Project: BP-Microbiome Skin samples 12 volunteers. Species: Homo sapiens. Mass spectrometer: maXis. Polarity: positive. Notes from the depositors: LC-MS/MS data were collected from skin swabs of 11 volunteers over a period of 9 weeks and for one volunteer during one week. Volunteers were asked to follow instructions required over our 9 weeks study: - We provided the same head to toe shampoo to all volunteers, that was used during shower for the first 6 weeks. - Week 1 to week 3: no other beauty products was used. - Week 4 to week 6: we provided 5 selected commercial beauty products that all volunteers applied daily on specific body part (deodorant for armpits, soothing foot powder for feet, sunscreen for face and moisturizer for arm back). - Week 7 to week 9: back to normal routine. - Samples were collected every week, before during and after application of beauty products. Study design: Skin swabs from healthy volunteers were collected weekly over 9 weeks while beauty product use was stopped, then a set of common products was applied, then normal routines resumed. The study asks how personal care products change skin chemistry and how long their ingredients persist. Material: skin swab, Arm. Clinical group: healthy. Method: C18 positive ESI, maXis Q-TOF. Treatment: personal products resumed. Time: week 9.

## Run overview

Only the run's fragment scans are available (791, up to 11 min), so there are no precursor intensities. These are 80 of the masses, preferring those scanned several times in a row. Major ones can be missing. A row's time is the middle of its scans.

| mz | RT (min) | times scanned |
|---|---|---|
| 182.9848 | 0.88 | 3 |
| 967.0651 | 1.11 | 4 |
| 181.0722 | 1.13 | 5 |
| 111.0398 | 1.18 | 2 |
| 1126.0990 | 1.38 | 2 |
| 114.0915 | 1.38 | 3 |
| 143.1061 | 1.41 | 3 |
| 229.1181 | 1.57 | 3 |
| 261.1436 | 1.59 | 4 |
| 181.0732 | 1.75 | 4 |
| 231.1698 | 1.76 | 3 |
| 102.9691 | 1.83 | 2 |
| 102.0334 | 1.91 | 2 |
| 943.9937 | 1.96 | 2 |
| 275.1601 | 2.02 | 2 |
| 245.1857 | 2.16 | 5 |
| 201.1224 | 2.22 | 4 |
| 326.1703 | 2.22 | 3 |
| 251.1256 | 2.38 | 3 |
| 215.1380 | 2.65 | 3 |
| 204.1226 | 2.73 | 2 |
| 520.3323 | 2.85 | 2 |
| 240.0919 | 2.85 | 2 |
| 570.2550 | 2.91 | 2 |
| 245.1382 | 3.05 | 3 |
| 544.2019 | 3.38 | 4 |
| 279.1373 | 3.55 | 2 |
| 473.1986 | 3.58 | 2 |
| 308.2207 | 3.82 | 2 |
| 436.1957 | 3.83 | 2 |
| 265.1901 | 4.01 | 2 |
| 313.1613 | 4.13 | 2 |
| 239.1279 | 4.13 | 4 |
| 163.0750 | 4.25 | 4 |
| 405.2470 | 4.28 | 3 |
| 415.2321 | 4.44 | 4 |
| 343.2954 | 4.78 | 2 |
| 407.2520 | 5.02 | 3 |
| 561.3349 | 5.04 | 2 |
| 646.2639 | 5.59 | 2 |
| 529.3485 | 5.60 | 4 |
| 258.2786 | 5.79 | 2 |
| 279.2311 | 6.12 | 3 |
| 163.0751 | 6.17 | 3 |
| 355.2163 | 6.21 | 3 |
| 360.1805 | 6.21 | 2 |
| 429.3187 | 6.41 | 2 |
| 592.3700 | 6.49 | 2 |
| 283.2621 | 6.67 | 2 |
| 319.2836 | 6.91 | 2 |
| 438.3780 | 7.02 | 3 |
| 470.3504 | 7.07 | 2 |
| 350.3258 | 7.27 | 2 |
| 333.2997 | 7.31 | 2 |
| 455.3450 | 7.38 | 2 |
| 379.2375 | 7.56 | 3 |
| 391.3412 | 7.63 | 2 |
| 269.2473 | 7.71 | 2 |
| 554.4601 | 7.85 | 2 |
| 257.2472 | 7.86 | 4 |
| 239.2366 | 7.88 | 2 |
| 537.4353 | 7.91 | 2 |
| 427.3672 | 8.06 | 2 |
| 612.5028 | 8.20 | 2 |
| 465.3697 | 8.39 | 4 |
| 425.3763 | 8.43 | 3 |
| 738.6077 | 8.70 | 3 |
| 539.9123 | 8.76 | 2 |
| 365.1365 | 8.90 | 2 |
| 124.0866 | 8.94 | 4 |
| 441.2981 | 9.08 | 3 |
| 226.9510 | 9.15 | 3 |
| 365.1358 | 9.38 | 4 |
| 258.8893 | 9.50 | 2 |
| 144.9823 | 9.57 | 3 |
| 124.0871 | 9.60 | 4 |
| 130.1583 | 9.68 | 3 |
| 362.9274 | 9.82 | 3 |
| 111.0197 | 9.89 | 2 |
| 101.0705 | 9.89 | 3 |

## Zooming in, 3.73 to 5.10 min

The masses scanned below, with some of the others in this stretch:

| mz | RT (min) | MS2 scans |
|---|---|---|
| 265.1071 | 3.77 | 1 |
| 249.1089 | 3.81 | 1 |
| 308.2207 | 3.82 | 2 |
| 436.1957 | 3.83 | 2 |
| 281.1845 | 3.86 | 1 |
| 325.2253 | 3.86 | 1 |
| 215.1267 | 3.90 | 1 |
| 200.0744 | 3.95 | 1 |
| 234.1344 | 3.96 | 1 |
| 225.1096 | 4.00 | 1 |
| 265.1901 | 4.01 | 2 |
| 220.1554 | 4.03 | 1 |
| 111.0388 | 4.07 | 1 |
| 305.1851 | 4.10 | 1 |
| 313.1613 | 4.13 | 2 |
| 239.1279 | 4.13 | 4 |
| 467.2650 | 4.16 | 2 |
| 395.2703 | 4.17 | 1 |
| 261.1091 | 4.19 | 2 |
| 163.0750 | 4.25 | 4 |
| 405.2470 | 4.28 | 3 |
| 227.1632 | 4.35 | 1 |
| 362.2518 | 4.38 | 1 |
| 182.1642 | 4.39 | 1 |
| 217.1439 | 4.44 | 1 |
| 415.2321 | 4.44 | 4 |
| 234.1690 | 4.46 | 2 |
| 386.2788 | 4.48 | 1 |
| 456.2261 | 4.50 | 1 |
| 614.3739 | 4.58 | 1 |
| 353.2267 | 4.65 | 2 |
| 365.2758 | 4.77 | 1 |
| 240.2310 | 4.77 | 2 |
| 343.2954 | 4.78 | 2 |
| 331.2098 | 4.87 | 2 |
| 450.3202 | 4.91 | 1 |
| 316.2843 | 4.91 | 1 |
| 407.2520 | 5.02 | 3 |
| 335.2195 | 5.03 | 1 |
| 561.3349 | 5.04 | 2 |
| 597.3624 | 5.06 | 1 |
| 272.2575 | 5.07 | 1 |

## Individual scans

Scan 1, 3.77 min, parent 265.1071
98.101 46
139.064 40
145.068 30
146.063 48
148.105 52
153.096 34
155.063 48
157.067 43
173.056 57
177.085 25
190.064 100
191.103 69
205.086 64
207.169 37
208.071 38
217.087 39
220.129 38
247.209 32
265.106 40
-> Best ion formula, uncertain: C14H17O5+. Much of the strong signal is not assigned to this ion.

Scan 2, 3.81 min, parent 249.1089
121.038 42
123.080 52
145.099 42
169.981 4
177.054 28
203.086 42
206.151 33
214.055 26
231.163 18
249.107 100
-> Ion formula C12H18NaO4+; adduct and structure open. Another ion of the same compound would help confirm this.

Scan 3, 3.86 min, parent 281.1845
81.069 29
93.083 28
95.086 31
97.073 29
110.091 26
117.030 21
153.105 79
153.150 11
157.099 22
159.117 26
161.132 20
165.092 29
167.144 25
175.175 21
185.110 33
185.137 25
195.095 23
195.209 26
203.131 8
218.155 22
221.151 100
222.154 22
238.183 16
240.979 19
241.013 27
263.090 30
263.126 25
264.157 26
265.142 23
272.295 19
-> Precursor loses NH3 to 264.157. By mass alone: 159.117 C12H15+, 95.086 C7H11+. No confident formula. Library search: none.

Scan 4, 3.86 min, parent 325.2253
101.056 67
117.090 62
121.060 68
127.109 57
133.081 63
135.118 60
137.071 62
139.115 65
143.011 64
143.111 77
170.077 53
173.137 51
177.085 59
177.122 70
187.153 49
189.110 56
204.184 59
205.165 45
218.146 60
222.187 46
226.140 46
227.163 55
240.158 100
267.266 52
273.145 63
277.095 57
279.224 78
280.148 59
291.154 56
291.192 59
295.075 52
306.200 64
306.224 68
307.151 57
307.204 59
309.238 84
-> Best ion formula, uncertain: C21H29N2O+. A better scan would help confirm this. Much of the strong signal is not assigned to this ion.

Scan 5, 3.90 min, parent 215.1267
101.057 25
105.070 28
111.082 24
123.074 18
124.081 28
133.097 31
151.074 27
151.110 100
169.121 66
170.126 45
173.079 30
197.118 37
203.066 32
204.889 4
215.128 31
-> Best ion formula, uncertain: C11H19O4+. Much of the strong signal is not assigned to this ion.

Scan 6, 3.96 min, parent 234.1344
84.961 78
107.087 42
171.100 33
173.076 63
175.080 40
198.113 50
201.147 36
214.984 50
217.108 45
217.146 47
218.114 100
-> Ion formula C10H20NO5+; adduct and structure open. A better scan would help confirm this.

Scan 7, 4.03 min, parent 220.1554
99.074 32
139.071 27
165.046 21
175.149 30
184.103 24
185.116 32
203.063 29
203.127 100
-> Best ion formula, uncertain: C10H22NO4+.

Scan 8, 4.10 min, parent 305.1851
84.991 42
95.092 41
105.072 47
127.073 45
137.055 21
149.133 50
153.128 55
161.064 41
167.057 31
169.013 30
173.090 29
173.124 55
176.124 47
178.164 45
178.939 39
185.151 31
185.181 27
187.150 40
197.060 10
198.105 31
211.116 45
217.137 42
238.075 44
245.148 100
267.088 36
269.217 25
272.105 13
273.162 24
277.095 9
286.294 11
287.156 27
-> By mass alone: 153.128 C10H17O+, 149.133 C11H17+. No confident formula. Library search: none.

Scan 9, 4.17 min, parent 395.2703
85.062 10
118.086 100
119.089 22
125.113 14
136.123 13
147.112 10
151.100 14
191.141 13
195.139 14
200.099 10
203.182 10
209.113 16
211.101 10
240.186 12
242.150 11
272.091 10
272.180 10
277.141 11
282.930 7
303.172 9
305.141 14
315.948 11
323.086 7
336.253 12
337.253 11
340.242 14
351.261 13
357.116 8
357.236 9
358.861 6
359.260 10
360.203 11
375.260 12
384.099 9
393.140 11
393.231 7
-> By mass alone: 118.086 C5H12NO2+. Ranked ion formulas (unconfirmed): C25H35N2O2+, score 0.16. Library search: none.

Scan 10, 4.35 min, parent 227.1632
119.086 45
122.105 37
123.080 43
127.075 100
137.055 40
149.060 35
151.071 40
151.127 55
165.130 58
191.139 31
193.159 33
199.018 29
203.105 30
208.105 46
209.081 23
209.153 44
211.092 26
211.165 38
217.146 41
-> Precursor loses H2O to 209.153. No confident formula. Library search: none.

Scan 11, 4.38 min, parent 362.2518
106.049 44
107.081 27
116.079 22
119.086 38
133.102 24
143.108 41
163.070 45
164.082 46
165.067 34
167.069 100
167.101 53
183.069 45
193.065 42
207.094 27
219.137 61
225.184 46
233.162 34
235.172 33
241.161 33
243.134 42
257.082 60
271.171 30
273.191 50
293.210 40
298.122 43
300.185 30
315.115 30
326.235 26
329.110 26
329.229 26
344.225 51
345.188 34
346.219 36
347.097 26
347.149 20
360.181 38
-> Best ion formula, uncertain: C18H36NO6+. Another ion of the same compound would help confirm this. Much of the strong signal is not assigned to this ion.

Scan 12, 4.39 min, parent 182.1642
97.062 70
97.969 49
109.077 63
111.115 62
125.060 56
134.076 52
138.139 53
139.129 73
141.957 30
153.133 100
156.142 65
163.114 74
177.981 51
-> Best ion formula, uncertain: C10H20N3+. A better scan would help confirm this. Much of the strong signal is not assigned to this ion.

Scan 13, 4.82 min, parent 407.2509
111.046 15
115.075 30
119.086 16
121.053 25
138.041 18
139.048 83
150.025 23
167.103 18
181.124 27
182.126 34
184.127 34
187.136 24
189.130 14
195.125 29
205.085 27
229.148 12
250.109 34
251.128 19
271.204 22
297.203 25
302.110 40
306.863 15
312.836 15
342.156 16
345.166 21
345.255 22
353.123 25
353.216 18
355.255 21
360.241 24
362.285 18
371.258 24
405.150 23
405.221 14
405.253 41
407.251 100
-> Precursor loses 3 H2O to 353.216. By mass alone: 119.086 C9H11+. No confident formula. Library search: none.

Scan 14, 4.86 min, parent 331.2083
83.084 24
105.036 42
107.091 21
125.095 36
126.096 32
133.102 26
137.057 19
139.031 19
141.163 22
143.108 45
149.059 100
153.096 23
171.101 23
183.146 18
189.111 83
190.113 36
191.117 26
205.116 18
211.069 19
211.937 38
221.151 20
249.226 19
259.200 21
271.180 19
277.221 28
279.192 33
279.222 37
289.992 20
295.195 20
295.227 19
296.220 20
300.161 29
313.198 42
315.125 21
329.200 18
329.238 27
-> Precursor loses H2O to 313.198. By mass alone: 141.163 C10H21+, 133.102 C10H13+, 83.084 C6H11+. No confident formula. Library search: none.

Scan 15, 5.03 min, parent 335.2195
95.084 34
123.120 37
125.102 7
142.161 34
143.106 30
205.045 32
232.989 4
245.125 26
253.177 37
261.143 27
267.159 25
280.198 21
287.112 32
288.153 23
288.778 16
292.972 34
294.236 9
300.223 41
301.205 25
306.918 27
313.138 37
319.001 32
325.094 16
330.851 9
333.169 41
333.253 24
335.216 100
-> Best ion formula, uncertain: C18H32NaO4+. Another ion of the same compound would help confirm this. Much of the strong signal is not assigned to this ion.

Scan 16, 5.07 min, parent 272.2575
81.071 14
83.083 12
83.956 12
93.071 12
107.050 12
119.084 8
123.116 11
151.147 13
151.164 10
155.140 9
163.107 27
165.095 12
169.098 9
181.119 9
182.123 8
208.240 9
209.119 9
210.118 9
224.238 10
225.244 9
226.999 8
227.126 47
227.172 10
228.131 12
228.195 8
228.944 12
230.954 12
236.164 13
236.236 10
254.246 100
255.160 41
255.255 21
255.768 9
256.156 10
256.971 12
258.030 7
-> Best ion formula, uncertain: C16H34NO2+. Much of the strong signal is not assigned to this ion.

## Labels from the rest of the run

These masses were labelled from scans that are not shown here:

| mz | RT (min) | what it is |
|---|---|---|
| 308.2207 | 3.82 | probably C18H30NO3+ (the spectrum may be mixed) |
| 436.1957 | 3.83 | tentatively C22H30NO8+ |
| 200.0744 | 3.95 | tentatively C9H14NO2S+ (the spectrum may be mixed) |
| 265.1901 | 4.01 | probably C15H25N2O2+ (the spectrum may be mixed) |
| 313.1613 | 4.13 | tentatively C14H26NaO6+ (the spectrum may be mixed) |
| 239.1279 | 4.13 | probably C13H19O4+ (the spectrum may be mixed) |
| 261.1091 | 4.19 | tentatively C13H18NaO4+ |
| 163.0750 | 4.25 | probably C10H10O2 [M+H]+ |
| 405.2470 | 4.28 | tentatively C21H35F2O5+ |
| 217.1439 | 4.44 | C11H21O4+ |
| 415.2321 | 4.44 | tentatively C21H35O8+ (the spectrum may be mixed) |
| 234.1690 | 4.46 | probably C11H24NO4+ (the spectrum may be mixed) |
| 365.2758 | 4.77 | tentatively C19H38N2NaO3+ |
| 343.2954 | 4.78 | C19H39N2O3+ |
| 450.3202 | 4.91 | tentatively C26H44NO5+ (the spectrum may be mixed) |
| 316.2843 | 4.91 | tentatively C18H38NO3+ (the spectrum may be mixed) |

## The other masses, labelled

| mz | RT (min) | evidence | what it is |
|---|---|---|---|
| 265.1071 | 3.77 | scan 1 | tentatively C14H17O5+ (the spectrum may be mixed) |
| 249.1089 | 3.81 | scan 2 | probably C12H18NaO4+ |
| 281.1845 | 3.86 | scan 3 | unknown |
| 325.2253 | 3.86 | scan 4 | tentatively C21H29N2O+ (the spectrum may be mixed) |
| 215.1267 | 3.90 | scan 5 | tentatively C11H19O4+ (the spectrum may be mixed) |
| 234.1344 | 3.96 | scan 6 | probably C10H20NO5+ |
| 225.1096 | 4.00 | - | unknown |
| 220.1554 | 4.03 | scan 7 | tentatively C10H22NO4+ |
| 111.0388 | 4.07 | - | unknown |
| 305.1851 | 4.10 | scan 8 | unknown |
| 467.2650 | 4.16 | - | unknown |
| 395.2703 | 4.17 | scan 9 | unknown |
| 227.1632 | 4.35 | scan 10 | unknown |
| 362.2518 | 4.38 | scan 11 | tentatively C18H36NO6+ (the spectrum may be mixed) |
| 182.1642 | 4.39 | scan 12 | tentatively C10H20N3+ (the spectrum may be mixed) |
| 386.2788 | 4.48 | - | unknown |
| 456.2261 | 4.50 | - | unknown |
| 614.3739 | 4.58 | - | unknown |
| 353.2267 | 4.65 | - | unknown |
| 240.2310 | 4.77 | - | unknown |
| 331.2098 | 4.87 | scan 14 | unknown |
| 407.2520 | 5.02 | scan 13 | unknown |
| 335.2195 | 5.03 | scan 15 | tentatively C18H32NaO4+ (the spectrum may be mixed) |
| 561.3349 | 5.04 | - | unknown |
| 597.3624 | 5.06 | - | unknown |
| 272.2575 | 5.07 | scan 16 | tentatively C16H34NO2+ (the spectrum may be mixed) |